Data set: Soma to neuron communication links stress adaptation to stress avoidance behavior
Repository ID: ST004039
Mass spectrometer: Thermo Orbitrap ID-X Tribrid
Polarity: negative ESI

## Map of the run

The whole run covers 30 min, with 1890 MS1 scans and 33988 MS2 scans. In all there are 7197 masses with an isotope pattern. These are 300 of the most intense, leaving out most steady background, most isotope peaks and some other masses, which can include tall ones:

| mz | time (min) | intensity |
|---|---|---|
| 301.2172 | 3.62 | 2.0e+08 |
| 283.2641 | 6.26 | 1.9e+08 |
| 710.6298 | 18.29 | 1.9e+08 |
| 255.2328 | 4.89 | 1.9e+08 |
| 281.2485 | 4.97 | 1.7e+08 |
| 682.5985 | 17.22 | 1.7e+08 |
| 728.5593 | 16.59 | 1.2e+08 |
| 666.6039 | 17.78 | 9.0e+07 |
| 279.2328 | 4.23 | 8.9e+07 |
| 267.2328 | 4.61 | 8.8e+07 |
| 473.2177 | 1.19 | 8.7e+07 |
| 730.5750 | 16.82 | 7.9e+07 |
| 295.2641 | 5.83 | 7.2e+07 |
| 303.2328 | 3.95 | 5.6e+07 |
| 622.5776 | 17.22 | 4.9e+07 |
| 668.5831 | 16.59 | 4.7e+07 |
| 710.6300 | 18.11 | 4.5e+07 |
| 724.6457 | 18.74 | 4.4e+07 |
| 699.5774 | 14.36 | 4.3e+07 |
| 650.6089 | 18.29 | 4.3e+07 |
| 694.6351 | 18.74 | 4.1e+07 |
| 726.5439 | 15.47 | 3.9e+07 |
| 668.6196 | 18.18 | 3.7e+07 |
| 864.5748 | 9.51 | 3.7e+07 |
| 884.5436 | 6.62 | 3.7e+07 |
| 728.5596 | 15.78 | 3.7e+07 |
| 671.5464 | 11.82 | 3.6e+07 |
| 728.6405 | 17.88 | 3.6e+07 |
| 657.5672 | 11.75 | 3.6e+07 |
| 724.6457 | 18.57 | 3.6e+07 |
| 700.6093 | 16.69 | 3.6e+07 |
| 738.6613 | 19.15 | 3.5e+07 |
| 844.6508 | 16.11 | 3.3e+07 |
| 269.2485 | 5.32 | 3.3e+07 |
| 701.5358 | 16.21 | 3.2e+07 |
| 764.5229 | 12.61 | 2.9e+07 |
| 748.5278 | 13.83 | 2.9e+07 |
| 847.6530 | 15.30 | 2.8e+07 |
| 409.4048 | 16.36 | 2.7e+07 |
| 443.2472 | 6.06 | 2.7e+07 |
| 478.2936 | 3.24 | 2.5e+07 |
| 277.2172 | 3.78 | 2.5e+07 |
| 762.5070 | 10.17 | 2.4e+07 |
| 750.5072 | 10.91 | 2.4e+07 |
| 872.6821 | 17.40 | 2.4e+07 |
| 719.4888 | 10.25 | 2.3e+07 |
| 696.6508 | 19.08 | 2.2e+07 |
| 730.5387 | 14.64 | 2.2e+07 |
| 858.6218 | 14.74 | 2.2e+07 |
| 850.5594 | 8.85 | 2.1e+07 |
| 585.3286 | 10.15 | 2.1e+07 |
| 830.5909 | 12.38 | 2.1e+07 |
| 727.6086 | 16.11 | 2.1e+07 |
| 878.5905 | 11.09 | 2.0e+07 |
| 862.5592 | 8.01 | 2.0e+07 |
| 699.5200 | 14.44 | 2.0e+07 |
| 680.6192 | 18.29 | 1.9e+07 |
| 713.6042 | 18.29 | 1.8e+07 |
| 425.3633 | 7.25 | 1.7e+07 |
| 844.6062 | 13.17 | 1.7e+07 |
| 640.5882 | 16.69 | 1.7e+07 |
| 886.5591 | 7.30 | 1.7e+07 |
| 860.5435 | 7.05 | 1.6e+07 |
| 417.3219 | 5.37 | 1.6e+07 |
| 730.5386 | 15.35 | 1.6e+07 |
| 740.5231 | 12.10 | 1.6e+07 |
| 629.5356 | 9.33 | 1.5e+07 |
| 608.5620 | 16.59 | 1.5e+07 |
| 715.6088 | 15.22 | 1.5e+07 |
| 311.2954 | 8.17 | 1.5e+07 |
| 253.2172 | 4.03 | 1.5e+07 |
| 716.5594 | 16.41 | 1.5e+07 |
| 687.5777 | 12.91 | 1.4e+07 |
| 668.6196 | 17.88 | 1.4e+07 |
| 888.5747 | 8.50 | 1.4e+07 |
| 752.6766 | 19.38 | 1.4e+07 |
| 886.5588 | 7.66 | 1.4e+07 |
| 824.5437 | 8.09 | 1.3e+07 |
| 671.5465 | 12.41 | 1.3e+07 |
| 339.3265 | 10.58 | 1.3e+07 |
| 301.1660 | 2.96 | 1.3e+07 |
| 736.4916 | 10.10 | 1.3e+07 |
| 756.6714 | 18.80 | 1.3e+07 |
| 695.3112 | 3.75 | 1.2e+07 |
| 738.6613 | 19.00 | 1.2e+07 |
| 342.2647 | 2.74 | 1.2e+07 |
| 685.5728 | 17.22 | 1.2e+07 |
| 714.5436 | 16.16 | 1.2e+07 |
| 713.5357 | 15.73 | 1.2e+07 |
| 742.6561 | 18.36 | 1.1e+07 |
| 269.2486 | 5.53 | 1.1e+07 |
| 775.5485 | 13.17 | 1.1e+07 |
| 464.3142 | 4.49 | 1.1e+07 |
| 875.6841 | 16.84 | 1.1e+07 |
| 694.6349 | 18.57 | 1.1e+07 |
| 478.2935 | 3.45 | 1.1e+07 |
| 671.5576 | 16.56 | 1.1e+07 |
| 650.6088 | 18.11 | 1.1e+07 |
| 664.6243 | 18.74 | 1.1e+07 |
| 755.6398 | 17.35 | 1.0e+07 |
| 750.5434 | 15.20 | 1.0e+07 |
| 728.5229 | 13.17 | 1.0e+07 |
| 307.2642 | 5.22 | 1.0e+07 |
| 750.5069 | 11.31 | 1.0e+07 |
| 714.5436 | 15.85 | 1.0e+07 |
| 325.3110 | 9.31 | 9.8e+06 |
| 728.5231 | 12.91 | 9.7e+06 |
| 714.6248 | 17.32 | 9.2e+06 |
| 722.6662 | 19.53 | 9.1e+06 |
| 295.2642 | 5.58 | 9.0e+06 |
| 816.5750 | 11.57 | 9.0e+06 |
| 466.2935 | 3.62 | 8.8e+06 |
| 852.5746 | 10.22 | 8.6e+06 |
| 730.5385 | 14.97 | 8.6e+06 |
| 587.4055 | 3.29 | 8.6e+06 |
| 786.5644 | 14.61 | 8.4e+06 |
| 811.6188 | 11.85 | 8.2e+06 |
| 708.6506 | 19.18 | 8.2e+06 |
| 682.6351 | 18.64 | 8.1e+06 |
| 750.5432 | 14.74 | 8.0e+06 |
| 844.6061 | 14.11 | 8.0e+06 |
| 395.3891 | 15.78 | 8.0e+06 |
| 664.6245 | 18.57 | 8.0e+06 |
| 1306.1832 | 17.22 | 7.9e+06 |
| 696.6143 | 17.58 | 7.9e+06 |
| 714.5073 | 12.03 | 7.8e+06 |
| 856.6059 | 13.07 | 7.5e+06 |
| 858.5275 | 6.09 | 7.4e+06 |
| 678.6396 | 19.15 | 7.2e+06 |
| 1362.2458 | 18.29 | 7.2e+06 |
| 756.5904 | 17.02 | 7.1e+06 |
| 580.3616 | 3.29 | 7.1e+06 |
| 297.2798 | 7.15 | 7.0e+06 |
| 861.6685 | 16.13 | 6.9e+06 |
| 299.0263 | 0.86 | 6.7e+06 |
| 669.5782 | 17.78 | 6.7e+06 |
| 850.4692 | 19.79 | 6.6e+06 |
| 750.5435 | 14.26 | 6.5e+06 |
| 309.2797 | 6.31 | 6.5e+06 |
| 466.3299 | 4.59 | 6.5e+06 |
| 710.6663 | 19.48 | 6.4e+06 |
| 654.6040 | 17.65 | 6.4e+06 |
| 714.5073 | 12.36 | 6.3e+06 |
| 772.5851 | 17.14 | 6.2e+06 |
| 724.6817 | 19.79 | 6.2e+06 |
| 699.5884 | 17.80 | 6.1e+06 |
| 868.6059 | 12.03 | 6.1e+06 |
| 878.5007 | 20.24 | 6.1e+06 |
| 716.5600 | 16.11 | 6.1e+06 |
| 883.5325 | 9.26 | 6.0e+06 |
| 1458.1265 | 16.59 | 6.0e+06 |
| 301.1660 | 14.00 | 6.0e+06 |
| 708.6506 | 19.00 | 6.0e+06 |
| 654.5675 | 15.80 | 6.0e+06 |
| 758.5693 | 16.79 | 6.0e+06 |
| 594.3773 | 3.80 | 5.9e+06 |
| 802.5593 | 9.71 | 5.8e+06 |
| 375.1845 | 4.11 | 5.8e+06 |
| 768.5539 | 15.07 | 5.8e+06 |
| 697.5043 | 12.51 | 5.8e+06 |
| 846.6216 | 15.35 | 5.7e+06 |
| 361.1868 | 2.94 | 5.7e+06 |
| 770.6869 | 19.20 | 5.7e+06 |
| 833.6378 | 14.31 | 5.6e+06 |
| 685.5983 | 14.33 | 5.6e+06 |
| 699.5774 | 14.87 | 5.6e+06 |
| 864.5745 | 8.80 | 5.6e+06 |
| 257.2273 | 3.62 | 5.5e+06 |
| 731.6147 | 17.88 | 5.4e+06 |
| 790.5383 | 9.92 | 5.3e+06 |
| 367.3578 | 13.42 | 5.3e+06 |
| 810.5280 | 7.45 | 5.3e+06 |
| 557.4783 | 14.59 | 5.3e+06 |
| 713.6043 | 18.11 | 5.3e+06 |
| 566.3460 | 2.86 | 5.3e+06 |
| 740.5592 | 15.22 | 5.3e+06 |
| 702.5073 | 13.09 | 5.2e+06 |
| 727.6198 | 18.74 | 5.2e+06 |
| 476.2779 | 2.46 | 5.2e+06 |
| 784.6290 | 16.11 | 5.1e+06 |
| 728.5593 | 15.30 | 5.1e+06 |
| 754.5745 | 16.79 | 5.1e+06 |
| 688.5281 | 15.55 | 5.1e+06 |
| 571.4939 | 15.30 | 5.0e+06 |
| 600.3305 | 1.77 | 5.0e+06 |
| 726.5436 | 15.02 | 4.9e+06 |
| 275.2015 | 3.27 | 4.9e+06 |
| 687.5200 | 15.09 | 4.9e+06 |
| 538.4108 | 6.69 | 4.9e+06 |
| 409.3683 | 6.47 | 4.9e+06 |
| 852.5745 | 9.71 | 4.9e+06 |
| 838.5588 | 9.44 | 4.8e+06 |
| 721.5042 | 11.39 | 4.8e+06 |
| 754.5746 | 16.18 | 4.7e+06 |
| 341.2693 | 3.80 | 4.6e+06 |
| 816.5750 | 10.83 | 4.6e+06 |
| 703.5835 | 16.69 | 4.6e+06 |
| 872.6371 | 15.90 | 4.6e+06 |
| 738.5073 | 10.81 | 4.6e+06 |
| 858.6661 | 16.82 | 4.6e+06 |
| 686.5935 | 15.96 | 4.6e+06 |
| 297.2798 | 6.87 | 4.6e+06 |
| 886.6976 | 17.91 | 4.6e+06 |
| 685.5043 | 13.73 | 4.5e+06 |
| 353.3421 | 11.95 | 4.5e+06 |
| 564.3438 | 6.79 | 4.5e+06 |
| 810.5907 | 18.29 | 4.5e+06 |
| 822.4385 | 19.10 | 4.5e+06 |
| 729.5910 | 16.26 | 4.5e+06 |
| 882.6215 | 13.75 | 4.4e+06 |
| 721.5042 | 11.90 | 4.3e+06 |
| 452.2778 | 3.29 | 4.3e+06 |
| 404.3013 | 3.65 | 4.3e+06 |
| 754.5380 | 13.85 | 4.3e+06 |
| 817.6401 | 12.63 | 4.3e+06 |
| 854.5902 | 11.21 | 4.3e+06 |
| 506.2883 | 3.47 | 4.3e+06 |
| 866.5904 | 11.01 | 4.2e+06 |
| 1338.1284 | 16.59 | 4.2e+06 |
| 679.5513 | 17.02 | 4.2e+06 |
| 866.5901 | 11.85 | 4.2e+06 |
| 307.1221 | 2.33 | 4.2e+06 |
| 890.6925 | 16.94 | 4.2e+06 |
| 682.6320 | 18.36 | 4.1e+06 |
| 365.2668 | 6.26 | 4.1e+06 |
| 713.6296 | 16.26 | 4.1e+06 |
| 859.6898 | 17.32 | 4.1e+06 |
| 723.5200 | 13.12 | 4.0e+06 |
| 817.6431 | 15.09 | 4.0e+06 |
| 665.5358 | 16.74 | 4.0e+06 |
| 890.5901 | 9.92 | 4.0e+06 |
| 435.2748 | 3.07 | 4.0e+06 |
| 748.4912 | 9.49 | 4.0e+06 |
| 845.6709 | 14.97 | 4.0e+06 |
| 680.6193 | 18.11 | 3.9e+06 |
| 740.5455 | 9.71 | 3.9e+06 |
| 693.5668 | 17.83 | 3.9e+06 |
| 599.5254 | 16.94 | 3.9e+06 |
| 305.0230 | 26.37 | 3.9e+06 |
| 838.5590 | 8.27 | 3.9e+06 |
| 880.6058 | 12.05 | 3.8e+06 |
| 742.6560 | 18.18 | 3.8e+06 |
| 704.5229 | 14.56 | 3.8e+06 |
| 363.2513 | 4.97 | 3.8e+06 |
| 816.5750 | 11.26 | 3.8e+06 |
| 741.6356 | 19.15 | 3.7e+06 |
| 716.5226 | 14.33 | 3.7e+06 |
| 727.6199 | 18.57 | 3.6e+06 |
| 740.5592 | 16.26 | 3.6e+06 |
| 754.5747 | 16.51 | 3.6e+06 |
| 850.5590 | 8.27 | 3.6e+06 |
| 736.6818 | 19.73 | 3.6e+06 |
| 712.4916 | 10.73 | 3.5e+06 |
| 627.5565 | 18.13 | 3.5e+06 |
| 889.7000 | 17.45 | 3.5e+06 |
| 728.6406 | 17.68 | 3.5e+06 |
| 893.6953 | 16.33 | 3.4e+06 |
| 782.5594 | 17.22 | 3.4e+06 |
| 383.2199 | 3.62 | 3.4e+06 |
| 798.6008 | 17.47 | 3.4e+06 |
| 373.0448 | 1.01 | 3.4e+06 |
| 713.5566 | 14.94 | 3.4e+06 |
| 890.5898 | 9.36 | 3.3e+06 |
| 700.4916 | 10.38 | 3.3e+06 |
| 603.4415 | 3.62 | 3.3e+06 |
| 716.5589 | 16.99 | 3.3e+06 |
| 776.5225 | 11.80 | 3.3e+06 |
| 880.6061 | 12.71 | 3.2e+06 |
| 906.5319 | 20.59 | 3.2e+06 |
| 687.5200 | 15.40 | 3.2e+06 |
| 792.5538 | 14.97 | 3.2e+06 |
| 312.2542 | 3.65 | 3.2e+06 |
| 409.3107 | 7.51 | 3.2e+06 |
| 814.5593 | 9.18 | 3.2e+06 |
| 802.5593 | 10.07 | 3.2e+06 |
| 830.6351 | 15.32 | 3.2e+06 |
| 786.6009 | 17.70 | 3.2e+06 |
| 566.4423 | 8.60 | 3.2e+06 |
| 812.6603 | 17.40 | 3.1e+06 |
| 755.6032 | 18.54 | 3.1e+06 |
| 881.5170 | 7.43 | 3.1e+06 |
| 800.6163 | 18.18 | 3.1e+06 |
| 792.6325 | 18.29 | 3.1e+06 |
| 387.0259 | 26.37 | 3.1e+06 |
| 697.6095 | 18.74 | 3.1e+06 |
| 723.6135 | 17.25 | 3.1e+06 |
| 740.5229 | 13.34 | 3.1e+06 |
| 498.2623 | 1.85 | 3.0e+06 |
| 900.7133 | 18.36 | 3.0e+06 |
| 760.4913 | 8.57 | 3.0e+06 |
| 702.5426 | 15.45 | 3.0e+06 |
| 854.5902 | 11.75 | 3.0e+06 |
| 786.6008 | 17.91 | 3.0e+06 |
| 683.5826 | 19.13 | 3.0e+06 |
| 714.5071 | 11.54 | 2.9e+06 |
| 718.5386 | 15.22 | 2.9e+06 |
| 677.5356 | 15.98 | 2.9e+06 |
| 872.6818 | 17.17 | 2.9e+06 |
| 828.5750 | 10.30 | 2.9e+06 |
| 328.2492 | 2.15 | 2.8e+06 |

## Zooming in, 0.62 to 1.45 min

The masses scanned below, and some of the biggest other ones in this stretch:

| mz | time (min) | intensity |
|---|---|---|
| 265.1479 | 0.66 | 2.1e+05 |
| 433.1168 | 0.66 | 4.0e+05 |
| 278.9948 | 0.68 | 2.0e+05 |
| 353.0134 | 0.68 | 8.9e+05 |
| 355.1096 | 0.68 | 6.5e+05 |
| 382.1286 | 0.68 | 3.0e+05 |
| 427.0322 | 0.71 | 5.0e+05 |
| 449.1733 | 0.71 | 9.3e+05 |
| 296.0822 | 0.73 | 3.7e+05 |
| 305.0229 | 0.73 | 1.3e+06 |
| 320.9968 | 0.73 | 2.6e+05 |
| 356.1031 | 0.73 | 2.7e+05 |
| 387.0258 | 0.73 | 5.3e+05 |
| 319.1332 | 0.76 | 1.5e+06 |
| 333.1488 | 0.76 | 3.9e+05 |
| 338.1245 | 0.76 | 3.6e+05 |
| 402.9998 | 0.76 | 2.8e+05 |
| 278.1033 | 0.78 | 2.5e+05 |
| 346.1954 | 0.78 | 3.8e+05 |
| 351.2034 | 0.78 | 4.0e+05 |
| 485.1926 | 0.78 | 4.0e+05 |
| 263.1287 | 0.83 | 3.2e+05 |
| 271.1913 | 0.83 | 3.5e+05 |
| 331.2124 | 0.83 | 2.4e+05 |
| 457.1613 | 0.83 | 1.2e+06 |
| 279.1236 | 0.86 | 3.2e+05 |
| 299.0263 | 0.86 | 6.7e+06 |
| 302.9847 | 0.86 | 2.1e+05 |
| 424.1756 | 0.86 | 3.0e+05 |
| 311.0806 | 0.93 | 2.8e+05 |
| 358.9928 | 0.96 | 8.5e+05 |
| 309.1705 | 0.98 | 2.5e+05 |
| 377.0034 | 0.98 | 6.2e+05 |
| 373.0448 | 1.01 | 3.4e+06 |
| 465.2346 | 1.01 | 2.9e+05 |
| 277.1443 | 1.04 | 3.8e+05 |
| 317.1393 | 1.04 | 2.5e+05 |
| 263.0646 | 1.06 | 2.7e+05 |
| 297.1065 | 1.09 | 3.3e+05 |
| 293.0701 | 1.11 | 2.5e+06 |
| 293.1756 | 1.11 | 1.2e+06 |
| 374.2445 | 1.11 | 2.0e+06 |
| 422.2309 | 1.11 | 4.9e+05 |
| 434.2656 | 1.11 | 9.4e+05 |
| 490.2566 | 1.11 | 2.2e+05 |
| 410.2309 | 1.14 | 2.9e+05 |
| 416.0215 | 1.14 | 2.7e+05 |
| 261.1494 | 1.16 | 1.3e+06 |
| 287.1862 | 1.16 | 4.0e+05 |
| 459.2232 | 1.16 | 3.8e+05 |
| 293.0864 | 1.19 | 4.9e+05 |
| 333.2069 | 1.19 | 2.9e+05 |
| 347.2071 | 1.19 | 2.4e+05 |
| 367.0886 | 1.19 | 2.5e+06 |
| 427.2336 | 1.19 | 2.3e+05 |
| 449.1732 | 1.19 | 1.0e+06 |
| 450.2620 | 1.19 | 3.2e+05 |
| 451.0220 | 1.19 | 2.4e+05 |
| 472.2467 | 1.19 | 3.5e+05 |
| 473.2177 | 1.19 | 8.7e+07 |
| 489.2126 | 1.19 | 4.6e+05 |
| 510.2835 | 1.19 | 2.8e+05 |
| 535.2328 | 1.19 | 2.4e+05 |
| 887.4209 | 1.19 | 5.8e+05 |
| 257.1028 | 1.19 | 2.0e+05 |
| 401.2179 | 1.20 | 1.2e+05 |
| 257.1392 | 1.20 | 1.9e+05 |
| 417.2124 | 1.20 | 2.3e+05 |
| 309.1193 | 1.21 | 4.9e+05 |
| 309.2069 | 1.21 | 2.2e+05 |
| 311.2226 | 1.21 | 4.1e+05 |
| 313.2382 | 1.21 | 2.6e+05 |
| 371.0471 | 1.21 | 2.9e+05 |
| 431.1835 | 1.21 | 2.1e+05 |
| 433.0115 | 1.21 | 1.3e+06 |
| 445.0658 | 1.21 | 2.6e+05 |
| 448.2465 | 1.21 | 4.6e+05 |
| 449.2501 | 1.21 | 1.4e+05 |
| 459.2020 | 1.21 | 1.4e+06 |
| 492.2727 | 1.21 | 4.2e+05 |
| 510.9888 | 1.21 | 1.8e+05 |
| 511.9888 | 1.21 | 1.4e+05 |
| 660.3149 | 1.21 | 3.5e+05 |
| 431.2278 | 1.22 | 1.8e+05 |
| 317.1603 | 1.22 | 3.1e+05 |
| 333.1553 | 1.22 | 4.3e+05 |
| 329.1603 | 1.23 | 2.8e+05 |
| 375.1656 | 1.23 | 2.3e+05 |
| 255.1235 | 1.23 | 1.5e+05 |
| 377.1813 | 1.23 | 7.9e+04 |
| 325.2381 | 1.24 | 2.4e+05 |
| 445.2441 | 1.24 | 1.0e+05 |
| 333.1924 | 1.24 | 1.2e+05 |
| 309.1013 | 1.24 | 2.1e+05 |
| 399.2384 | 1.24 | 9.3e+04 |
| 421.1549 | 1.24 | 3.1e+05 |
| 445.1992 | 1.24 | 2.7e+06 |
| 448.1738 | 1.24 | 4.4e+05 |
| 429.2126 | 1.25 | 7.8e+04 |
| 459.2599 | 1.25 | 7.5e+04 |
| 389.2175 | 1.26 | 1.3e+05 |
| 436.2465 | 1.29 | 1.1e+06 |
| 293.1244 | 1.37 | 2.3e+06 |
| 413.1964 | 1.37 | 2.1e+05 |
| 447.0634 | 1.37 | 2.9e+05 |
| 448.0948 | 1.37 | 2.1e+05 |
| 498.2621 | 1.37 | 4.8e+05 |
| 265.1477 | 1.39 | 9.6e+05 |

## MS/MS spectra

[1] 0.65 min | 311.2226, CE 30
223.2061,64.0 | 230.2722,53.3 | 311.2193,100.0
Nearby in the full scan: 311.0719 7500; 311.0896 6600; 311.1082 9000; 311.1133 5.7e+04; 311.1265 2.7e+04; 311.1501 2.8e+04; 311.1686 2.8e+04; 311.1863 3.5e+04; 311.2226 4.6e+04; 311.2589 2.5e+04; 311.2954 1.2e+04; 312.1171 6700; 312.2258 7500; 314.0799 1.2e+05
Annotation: Tentative composition C18H31O4-. This scan alone may not settle the call. The spectrum may be mixed.
Peaks: 223.2061 C15H27O- loss of C3H4O3; 311.2193 C18H31O4- (precursor)

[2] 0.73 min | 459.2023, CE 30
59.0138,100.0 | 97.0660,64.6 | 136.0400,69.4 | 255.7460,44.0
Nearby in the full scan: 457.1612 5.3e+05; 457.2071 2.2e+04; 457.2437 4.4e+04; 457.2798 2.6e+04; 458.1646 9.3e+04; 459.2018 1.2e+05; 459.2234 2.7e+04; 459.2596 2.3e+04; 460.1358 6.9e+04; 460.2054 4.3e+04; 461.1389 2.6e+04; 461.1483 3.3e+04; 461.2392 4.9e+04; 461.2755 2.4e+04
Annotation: Tentative composition C25H31O8-.
Peaks: 59.0138 C2H3O2-; 97.0660 C6H9O-

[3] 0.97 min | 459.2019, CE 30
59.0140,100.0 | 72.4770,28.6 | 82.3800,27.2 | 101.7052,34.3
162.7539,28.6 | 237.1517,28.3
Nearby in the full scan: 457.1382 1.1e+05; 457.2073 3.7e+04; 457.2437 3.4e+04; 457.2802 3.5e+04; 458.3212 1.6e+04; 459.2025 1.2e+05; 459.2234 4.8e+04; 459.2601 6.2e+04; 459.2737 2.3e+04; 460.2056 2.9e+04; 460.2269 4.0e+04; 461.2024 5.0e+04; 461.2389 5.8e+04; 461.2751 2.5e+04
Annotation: Tentative composition C25H31O8-. The spectrum may be mixed.

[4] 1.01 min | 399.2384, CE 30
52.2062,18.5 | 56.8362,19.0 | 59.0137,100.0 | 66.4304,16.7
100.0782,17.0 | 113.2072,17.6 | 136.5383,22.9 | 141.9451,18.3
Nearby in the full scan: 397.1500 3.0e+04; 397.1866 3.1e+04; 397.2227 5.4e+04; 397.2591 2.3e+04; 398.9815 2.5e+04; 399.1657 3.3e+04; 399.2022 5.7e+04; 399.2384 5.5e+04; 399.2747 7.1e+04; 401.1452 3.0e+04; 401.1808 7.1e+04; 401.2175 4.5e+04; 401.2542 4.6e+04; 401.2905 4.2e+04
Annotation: Ion formula C21H35O7-; adduct and structure open. Some main peaks are unassigned, so the spectrum may be mixed. The spectrum may be mixed.

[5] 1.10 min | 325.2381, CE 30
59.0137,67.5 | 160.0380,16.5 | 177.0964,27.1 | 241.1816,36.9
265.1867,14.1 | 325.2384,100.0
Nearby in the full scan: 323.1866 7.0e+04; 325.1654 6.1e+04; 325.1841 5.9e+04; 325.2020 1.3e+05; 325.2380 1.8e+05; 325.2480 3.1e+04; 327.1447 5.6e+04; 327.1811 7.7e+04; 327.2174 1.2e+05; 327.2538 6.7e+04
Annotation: Ion formula C19H33O4-; adduct and structure open.
Peaks: 59.0137 C2H3O2-; 241.1816 C14H25O3- loss of C5H8O; 325.2384 C19H33O4- (precursor)

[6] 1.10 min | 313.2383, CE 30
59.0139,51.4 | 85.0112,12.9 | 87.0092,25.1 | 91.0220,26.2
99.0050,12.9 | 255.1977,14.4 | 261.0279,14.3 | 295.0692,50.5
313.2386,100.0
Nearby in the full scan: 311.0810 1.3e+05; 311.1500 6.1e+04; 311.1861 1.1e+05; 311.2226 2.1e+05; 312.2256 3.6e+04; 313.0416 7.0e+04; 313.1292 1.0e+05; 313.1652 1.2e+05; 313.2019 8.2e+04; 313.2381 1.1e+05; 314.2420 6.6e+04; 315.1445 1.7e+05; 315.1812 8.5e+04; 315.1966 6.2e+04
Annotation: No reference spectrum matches. No formula scored well. The spectrum may be mixed.

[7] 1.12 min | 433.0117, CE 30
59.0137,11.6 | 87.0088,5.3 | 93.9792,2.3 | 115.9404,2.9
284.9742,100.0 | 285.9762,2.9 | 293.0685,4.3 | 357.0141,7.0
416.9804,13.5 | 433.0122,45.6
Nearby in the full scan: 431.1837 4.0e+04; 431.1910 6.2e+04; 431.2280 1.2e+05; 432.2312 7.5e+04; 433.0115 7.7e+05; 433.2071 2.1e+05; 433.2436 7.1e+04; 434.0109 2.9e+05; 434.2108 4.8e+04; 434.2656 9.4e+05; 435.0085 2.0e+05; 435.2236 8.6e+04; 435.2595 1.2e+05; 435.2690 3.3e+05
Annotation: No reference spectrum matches. No formula scored well.

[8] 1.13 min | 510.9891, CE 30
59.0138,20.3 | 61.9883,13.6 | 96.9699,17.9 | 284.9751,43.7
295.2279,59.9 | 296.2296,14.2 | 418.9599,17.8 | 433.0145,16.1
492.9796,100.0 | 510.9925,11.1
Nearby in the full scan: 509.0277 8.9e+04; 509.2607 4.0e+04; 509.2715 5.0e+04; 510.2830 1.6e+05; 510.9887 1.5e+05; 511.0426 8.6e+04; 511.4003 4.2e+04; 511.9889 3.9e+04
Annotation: Likely inorganic or metal-containing ion. This scan alone may not settle the call. The spectrum may be mixed.

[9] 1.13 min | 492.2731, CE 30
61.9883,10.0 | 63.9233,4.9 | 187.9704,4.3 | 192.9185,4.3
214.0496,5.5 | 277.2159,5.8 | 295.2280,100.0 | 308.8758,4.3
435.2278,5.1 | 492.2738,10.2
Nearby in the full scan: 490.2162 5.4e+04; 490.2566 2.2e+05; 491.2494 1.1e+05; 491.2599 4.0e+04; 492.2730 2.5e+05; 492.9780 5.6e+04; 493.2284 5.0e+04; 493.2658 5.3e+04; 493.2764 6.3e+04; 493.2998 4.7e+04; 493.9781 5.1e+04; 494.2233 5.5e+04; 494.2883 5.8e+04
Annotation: Ion formula C23H43NO8P-; adduct and structure open. Class: Glycerophospholipids.
Peaks: 295.2280 C18H31O3- loss of C5H12NO5P; 492.2738 C23H43NO8P- (precursor)

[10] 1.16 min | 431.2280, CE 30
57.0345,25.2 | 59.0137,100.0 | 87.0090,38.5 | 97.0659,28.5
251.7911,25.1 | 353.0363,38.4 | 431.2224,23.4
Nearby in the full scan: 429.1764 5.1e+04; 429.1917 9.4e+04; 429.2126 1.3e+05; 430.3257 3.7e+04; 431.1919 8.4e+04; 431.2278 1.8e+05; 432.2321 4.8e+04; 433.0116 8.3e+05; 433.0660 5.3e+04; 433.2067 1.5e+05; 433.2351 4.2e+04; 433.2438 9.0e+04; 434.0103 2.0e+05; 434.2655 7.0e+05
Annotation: Ion formula C21H35O9-; adduct and structure open.
Peaks: 57.0345 C3H5O-; 59.0137 C2H3O2-; 87.0090 C3H3O3-; 97.0659 C6H9O-

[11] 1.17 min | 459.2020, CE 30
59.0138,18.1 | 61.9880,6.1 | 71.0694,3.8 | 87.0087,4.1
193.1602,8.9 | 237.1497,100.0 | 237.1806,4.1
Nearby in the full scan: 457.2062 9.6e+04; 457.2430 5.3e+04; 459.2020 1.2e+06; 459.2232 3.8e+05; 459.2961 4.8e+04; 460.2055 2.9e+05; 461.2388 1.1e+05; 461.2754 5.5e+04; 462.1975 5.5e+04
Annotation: Tentative composition C25H31O8-. This scan alone may not settle the call.
Peaks: 59.0138 C2H3O2-; 87.0087 C3H3O3-; 193.1602 C13H21O-; 237.1497 C14H21O3-

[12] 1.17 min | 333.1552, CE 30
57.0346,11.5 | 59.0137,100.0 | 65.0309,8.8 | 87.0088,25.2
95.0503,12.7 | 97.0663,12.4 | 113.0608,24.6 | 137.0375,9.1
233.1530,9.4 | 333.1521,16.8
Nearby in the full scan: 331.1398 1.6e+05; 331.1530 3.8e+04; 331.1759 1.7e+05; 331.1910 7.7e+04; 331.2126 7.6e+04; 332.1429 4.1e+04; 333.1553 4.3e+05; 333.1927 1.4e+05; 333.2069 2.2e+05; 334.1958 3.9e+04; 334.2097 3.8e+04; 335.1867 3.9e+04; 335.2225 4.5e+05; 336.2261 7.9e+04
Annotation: Ion formula C15H25O8-; adduct and structure open.
Peaks: 57.0346 C3H5O-; 59.0137 C2H3O2-; 87.0088 C3H3O3-; 95.0503 C6H7O-; 97.0663 C6H9O-; 113.0608 C6H9O2-; 333.1521 C15H25O8- (precursor)

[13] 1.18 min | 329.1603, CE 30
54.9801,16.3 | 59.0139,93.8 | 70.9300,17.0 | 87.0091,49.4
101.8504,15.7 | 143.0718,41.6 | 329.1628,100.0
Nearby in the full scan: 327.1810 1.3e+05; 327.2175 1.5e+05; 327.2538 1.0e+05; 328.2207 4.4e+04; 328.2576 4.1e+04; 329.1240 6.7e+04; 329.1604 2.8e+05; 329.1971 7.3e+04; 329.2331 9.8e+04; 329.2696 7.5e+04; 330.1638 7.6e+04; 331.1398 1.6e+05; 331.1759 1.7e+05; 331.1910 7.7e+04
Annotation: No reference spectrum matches. No formula scored well. The spectrum may be mixed.

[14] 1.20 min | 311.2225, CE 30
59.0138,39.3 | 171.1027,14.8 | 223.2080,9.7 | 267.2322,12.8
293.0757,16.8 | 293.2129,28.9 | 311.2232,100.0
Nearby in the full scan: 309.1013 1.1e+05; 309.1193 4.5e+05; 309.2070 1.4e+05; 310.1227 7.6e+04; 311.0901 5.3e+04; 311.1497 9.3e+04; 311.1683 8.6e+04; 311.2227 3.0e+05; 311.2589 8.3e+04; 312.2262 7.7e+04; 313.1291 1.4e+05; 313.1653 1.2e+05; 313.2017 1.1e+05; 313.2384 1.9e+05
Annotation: Ion formula C18H31O4-; adduct and structure open.
Peaks: 59.0138 C2H3O2-; 171.1027 C9H15O3- loss of C9H16O; 267.2322 C17H31O2- loss of CO2; 293.2129 C18H29O3- loss of H2O; 311.2232 C18H31O4- (precursor)

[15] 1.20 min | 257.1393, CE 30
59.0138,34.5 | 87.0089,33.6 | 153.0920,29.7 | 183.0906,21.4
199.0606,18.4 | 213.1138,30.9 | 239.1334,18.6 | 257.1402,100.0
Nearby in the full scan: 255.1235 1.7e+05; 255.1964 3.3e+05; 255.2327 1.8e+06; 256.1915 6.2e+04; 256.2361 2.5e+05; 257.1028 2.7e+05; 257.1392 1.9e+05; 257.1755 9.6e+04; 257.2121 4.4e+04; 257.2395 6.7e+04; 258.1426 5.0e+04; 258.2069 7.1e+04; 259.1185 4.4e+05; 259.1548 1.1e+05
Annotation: Ion formula C13H21O5-; adduct and structure open.
Peaks: 59.0138 C2H3O2- loss of C11H18O3; 87.0089 C3H3O3- loss of C10H18O2; 153.0920 C9H13O2- loss of C4H8O3; 199.0606 C9H11O5- loss of C4H10; 213.1138 C11H17O4- loss of C2H4O; 257.1402 C13H21O5- (precursor)

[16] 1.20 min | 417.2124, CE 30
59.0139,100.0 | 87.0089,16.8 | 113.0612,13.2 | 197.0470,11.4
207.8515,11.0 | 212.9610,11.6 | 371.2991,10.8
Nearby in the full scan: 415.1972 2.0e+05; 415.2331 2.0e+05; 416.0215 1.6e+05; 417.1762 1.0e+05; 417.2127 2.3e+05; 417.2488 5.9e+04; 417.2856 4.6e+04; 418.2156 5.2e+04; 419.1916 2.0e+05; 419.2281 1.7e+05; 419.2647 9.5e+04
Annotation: Ion formula C20H33O9-; adduct and structure open.
Peaks: 59.0139 C2H3O2-; 87.0089 C3H3O3-; 113.0612 C6H9O2-

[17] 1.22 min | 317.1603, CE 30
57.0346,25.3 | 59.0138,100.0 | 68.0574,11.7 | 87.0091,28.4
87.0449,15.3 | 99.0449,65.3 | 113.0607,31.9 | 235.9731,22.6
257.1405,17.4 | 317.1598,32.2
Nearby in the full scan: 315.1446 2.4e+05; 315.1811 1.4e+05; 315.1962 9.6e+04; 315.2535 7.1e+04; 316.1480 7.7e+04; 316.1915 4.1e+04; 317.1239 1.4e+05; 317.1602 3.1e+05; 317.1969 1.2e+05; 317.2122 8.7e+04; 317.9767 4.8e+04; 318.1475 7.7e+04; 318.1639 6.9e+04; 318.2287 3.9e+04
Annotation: Ion formula C15H25O7-; adduct and structure open.
Peaks: 57.0346 C3H5O-; 59.0138 C2H3O2-; 87.0091 C3H3O3-; 87.0449 C4H7O2-; 99.0449 C5H7O2-; 113.0607 C6H9O2-; 317.1598 C15H25O7- (precursor)

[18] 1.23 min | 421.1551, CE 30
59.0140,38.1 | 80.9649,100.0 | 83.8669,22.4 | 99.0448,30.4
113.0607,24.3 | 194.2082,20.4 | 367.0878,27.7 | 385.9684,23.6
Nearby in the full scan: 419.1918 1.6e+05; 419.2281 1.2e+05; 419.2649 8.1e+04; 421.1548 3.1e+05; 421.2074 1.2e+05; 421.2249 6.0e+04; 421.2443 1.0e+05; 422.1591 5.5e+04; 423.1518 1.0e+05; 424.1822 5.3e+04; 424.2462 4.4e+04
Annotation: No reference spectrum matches. Ranked ion formulas (unconfirmed): C19H25N4O5S-, score 0.11.

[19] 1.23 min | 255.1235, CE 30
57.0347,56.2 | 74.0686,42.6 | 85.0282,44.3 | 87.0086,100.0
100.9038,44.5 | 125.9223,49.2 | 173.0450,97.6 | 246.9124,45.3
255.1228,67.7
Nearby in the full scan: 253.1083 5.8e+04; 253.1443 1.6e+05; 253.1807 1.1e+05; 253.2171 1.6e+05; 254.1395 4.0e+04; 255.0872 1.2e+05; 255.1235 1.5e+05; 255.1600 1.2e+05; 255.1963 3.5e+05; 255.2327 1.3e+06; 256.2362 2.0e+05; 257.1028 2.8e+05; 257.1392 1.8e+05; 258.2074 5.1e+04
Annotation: Tentative composition C13H19O5-. The spectrum may be mixed.
Peaks: 57.0347 C3H5O- loss of C10H14O4; 87.0086 C3H3O3- loss of C10H16O2; 173.0450 C7H9O5- loss of C6H10; 255.1228 C13H19O5- (precursor)

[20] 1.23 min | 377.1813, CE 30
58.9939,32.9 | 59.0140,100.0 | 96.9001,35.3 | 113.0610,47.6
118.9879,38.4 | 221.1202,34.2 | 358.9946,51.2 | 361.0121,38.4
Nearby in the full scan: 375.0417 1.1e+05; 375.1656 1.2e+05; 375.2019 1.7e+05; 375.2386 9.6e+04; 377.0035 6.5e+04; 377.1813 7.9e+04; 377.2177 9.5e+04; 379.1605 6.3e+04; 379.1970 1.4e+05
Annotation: Tentative composition C17H29O9-. This scan alone may not settle the call. Some main peaks are unassigned, so the spectrum may be mixed. The spectrum may be mixed.

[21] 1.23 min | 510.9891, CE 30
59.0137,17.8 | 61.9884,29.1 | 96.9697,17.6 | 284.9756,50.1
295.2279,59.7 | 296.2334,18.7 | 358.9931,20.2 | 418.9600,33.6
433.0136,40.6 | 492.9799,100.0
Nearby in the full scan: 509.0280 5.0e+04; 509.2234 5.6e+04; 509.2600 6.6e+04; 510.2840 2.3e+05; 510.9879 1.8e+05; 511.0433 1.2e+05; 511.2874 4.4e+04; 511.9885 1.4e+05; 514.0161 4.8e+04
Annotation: Likely inorganic or metal-containing ion. This scan alone may not settle the call. The spectrum may be mixed.

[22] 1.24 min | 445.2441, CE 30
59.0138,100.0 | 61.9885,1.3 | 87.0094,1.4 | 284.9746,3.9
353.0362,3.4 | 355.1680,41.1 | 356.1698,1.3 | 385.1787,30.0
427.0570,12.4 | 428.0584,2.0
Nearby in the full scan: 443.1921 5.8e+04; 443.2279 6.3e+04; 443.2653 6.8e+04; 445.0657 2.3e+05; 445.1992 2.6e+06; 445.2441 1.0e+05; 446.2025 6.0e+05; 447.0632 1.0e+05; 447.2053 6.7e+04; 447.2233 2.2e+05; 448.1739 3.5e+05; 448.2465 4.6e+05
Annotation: Tentative composition C22H37O9-. This ion alone may not settle the call. The spectrum may be mixed.
Peaks: 59.0138 C2H3O2-

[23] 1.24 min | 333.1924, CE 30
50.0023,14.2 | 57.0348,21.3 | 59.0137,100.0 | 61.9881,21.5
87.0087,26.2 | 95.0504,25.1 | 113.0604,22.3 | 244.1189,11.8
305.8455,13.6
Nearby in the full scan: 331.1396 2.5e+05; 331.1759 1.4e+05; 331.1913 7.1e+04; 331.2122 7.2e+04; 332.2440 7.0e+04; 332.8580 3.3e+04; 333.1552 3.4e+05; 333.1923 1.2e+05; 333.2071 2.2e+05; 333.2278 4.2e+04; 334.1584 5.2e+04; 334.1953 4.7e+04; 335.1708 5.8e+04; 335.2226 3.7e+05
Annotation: Tentative composition C16H29O7-. This ion alone may not settle the call. The spectrum may be mixed.
Peaks: 57.0348 C3H5O-; 59.0137 C2H3O2-; 87.0087 C3H3O3-; 95.0504 C6H7O-; 113.0604 C6H9O2-

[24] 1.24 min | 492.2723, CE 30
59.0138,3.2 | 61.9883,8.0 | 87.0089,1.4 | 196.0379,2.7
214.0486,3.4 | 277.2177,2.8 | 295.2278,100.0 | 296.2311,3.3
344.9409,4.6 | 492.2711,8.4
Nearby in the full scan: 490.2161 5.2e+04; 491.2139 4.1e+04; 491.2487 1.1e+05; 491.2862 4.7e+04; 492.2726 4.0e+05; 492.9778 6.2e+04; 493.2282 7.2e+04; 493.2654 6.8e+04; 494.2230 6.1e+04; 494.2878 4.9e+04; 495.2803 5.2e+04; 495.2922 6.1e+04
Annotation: A weak lead: LPE 18:2;O, C23H44NO8P, [M-H]-.
Peaks: 295.2278 C18H31O3- loss of C5H12NO5P; 492.2711 C23H43NO8P- (precursor)

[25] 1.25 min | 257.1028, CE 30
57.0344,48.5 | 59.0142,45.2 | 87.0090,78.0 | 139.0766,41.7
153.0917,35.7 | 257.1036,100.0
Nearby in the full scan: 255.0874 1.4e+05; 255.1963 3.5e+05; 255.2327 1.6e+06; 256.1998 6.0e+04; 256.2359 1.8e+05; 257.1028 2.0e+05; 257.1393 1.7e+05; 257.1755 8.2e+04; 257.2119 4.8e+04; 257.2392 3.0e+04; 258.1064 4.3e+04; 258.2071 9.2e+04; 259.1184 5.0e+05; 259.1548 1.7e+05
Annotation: Ion formula C12H17O6-; adduct and structure open.
Peaks: 57.0344 C3H5O-; 59.0142 C2H3O2- loss of C10H14O4; 87.0090 C3H3O3- loss of C9H14O3; 139.0766 C8H11O2- loss of C4H6O4; 153.0917 C9H13O2- loss of C3H4O4; 257.1036 C12H17O6- (precursor)

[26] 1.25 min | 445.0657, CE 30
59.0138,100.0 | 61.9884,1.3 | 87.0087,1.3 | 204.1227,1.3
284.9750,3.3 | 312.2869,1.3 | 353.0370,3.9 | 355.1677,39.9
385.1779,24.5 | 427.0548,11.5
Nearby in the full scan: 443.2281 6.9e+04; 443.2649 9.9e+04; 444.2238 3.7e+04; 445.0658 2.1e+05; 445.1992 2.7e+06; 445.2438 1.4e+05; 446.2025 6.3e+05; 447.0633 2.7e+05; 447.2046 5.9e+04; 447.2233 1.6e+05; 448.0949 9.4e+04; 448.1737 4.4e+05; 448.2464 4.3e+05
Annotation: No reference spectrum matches. No formula scored well. The spectrum may be mixed.

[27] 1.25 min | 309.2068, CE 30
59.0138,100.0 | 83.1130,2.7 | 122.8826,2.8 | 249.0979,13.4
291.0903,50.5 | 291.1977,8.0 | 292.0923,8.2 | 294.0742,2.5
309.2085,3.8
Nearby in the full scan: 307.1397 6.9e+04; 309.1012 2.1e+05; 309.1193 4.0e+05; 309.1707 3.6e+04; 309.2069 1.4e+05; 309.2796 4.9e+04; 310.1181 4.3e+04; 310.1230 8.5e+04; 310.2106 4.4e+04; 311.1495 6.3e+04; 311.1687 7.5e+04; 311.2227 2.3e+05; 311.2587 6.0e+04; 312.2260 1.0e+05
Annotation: Tentative composition C18H29O4-. The spectrum may be mixed.
Peaks: 59.0138 C2H3O2-; 309.2085 C18H29O4- (precursor)

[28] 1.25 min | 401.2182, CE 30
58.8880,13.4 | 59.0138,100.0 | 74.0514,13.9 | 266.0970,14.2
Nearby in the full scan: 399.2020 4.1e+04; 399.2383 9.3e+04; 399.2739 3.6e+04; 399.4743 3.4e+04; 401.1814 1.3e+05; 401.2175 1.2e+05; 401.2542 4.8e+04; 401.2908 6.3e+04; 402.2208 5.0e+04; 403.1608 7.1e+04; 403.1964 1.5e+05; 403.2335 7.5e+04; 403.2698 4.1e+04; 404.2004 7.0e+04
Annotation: Ion formula C20H33O8-; adduct and structure open. This scan alone may not settle the call. The spectrum may be mixed.
Peaks: 59.0138 C2H3O2-

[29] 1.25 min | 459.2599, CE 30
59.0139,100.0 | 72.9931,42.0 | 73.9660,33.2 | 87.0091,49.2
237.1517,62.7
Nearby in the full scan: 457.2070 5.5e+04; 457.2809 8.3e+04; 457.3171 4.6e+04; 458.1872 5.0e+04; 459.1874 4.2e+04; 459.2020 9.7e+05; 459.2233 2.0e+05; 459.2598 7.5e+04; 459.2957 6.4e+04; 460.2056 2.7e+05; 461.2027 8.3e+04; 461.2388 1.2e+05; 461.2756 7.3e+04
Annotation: Tentative composition C23H39O9-. This ion alone may not settle the call. The spectrum may be mixed.
Peaks: 59.0139 C2H3O2-; 72.9931 C2HO3-; 87.0091 C3H3O3-

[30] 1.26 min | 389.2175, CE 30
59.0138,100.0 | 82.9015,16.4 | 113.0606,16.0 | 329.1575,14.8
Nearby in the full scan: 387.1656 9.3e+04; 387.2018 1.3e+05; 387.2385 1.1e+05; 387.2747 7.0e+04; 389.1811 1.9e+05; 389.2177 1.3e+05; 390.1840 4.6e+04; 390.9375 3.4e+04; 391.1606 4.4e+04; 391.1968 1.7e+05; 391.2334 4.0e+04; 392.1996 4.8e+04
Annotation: Tentative composition C19H33O8-. The spectrum may be mixed.
Peaks: 59.0138 C2H3O2-; 113.0606 C6H9O2-

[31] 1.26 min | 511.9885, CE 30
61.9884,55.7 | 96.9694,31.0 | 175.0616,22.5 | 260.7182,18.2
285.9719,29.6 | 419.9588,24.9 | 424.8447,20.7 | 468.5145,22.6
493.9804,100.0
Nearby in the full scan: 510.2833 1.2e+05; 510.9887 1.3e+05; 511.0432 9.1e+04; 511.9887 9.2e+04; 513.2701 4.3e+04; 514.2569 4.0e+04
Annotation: Likely inorganic or metal-containing ion.

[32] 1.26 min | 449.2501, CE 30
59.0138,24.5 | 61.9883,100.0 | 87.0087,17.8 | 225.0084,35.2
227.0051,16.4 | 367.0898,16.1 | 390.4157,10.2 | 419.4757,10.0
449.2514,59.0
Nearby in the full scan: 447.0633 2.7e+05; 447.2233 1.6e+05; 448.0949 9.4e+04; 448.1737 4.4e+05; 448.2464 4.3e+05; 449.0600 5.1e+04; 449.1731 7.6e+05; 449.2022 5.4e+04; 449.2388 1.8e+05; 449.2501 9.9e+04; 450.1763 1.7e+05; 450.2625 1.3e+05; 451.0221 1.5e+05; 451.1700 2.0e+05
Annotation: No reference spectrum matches. No formula scored well. The spectrum may be mixed.

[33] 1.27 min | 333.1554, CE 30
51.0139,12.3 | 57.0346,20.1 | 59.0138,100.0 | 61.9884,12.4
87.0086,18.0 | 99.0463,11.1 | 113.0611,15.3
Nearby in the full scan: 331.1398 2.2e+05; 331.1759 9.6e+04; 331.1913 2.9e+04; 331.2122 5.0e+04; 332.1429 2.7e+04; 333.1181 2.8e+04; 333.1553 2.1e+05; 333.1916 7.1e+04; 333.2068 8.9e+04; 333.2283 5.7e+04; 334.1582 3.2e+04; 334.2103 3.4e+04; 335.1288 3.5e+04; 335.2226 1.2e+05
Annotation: Ion formula C15H25O8-; adduct and structure open.
Peaks: 57.0346 C3H5O-; 59.0138 C2H3O2-; 87.0086 C3H3O3-; 113.0611 C6H9O2-

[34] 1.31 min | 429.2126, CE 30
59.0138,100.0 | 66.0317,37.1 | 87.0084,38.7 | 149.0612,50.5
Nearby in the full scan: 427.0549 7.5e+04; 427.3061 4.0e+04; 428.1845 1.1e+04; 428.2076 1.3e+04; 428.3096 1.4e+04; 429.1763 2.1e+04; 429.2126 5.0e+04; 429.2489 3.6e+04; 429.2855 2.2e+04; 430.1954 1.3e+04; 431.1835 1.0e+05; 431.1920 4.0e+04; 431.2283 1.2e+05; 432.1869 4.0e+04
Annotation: Ion formula C21H33O9-; adduct and structure open.
Peaks: 59.0138 C2H3O2-; 87.0084 C3H3O3-; 149.0612 C9H9O2-

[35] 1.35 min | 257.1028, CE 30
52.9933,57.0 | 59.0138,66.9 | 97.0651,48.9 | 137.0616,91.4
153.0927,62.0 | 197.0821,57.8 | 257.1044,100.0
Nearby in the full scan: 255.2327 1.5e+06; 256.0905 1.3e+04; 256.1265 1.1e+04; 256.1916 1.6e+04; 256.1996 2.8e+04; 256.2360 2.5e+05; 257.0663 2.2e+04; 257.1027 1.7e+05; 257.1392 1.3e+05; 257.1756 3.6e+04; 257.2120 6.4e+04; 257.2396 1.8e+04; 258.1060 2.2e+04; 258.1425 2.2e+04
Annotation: Ion formula C12H17O6-; adduct and structure open.
Peaks: 59.0138 C2H3O2- loss of C10H14O4; 97.0651 C6H9O- loss of C6H8O5; 137.0616 C8H9O2- loss of C4H8O4; 153.0927 C9H13O2- loss of C3H4O4; 197.0821 C10H13O4- loss of C2H4O2; 257.1044 C12H17O6- (precursor)

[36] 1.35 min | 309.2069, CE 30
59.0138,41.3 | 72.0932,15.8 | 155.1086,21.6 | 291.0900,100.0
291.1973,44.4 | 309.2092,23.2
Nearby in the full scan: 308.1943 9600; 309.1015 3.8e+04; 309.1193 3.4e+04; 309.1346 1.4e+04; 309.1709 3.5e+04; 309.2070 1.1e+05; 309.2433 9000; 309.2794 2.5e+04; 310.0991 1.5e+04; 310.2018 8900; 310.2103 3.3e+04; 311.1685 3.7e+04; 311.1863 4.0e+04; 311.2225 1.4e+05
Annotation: C18H29O4-; most likely C18H30O4 as [M-H]-. No structure assigned. The spectrum may be mixed.

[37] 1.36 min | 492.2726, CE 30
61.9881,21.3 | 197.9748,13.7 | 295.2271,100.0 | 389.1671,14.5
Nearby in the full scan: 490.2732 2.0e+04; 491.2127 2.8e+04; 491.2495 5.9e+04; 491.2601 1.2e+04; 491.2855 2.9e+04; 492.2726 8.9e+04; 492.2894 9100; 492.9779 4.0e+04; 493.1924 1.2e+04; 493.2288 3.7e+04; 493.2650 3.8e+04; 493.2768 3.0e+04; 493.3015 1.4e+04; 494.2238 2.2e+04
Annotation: Ion formula C23H43NO8P-; adduct and structure open. Class: Glycerophospholipids. This scan alone may not settle the call.
Peaks: 295.2271 C18H31O3- loss of C5H12NO5P

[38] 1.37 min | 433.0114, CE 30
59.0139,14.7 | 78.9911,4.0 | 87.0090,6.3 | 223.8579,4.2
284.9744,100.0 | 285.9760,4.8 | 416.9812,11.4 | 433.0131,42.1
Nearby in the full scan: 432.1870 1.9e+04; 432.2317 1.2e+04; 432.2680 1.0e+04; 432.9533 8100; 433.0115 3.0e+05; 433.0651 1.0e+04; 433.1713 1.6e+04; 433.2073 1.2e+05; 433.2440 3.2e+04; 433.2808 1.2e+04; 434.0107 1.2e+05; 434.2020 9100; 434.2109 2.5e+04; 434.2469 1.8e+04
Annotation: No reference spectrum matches. No formula scored well.

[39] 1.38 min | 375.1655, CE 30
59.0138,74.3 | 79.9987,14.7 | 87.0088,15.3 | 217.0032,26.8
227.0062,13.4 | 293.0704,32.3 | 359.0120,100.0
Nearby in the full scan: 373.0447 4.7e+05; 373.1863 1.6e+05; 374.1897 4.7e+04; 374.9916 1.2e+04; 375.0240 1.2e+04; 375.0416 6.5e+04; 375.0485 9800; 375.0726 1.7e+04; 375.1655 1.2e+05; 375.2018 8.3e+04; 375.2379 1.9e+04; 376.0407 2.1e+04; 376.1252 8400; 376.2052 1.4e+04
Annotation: Tentative composition C17H27O9-. This scan alone may not settle the call. Some main peaks are unassigned, so the spectrum may be mixed. The spectrum may be mixed.

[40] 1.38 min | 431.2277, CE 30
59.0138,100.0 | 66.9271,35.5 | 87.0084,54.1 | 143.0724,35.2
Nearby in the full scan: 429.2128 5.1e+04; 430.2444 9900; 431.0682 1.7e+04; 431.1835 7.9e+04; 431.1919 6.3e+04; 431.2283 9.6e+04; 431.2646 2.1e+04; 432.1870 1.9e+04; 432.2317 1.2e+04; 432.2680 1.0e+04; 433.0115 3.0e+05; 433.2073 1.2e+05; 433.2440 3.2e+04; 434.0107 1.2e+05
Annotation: Ion formula C21H35O9-; adduct and structure open. This scan alone may not settle the call. The spectrum may be mixed.
Peaks: 59.0138 C2H3O2-; 87.0084 C3H3O3-

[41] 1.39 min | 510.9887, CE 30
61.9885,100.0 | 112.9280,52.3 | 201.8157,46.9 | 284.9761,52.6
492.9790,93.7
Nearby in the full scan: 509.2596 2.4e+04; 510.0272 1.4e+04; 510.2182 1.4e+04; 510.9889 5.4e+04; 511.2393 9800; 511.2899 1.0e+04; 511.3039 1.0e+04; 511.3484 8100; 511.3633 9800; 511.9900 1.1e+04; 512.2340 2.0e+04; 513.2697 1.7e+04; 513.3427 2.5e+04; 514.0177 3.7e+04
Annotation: Likely inorganic or metal-containing ion. The spectrum may be mixed.

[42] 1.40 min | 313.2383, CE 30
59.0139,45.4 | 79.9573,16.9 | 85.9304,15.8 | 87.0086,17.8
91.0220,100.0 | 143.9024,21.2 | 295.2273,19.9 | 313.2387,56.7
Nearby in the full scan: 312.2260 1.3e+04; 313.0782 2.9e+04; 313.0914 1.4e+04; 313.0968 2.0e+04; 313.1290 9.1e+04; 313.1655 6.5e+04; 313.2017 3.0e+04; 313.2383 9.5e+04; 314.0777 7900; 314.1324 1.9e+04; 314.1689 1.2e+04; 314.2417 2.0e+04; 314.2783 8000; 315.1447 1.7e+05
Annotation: Tentative composition C18H33O4-. This scan alone may not settle the call. The spectrum may be mixed.

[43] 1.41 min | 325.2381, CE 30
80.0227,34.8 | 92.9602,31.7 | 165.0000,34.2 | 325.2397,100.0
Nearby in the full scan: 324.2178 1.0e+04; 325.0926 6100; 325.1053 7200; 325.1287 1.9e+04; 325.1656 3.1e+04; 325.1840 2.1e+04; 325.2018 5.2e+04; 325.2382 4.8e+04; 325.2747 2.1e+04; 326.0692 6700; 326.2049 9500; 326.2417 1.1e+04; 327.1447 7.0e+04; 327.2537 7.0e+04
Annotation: Tentative composition C19H33O4-. This scan alone may not settle the call. The spectrum may be mixed.

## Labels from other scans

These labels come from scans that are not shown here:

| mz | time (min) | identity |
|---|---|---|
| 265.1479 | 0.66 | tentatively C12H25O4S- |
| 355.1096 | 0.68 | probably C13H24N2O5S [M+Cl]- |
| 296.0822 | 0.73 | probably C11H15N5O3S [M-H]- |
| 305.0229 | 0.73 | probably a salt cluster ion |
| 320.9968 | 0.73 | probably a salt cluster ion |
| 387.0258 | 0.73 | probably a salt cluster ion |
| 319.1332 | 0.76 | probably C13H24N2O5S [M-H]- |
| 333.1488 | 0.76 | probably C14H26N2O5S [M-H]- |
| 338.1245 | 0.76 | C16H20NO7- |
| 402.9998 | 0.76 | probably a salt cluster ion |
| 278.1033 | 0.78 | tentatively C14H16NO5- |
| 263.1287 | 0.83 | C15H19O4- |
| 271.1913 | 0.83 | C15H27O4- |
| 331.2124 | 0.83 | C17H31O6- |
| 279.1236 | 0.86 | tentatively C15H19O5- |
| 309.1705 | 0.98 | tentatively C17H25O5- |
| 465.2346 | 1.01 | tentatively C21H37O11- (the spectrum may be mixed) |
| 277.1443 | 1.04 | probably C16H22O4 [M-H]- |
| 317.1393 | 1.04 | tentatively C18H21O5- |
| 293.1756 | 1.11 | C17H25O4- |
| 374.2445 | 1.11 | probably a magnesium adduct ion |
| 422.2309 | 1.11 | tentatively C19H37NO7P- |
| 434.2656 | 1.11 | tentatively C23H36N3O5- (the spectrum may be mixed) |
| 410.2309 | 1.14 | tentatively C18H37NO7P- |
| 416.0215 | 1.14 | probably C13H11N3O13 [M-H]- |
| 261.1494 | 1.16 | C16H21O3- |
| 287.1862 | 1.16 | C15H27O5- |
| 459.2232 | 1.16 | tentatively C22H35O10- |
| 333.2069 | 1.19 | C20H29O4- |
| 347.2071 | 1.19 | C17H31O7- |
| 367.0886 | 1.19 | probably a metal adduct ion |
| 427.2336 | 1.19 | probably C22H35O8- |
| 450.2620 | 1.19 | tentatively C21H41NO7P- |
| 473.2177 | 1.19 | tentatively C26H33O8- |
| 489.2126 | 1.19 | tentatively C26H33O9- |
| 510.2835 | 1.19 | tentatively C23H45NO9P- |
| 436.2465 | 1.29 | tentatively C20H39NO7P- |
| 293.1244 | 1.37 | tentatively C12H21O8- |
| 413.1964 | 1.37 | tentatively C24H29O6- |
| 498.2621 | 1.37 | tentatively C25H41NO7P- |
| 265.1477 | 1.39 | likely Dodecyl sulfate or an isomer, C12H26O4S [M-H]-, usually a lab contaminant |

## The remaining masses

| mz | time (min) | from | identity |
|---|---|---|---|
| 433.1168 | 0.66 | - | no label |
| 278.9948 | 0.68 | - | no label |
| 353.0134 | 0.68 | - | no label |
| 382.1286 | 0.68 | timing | probably [M+NO3]- of the molecule that gives 355.1096 (C13H24N2O5S) |
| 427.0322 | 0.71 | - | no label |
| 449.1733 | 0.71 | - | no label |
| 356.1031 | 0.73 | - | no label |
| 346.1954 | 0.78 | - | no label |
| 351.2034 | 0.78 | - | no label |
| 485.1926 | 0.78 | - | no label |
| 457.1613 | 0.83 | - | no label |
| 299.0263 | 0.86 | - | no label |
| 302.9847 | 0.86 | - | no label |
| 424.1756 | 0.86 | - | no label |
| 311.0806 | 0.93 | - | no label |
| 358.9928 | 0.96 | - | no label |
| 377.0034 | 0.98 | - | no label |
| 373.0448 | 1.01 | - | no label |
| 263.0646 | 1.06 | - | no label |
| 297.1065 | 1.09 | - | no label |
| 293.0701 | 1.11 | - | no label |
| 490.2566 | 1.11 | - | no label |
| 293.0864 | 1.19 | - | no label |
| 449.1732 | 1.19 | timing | probably [M+Cl]- of the molecule that gives 473.2177 (tentatively C24H30O6) |
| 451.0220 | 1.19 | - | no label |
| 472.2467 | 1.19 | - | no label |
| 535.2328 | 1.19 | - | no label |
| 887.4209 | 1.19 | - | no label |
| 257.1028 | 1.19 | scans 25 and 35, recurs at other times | C12H17O6- (perhaps background, or a peak's tail) |
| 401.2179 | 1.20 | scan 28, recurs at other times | probably C20H33O8- (the spectrum may be mixed) (perhaps background, or a peak's tail) |
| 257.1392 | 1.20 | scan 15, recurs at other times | C13H21O5- (perhaps background, or a peak's tail) |
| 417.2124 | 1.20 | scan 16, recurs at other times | C20H33O9- (perhaps background, or a peak's tail) |
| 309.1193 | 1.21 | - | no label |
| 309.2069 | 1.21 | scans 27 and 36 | probably C18H30O4 [M-H]- (the spectrum may be mixed) |
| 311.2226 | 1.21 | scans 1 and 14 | tentatively C18H31O4- (the spectrum may be mixed) |
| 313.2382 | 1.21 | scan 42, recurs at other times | tentatively C18H33O4- (the spectrum may be mixed) (perhaps background, or a peak's tail) |
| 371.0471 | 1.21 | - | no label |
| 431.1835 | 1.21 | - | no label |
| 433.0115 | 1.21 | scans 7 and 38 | no label |
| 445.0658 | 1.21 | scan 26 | no label |
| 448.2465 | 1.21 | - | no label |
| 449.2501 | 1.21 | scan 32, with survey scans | probably an isotope peak of 448.2465 |
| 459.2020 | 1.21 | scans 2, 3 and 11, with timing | probably [M+HCOO]- of the molecule that gives 473.2177 (tentatively C24H30O6) |
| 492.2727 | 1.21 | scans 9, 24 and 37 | tentatively LPE 18:2;O, C23H44NO8P [M-H]- |
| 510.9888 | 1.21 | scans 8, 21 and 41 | probably an inorganic or metal-containing ion |
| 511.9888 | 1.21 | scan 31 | probably an inorganic or metal-containing ion |
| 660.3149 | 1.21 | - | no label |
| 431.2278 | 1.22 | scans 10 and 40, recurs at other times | C21H35O9- (perhaps background, or a peak's tail) |
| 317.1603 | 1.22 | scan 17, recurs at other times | C15H25O7- (perhaps background, or a peak's tail) |
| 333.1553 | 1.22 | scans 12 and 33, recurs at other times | C15H25O8- (perhaps background, or a peak's tail) |
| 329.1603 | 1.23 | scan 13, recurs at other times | no label (perhaps background, or a peak's tail) |
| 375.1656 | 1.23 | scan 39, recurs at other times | tentatively C17H27O9- (the spectrum may be mixed) (perhaps background, or a peak's tail) |
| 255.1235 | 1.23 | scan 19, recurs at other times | tentatively C13H19O5- (the spectrum may be mixed) (perhaps background, or a peak's tail) |
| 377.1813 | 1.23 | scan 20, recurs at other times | tentatively C17H29O9- (the spectrum may be mixed) (perhaps background, or a peak's tail) |
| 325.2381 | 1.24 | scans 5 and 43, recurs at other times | C19H33O4- (perhaps background, or a peak's tail) |
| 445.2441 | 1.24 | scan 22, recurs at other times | tentatively C22H37O9- (the spectrum may be mixed) (perhaps background, or a peak's tail) |
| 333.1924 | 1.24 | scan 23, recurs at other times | tentatively C16H29O7- (the spectrum may be mixed) (perhaps background, or a peak's tail) |
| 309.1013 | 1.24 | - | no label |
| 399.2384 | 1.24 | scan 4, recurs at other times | probably C21H35O7- (the spectrum may be mixed) (perhaps background, or a peak's tail) |
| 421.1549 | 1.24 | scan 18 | no label |
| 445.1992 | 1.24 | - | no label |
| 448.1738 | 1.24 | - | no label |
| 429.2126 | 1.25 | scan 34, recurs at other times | C21H33O9- (perhaps background, or a peak's tail) |
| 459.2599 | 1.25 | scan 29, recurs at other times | tentatively C23H39O9- (the spectrum may be mixed) (perhaps background, or a peak's tail) |
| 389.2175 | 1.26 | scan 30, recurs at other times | tentatively C19H33O8- (the spectrum may be mixed) (perhaps background, or a peak's tail) |
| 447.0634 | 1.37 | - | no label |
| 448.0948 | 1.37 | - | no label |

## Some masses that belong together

- At 0.68 min, 2 masses probably come from one molecule, C13H24N2O5S: 355.1096 [M+Cl]- and 382.1286 [M+NO3]-.
- At 1.19 min, 3 masses probably come from one molecule, C24H30O6: 473.2177 [M+CH3COO]-, 459.2020 [M+HCOO]- and 449.1732 [M+Cl]-.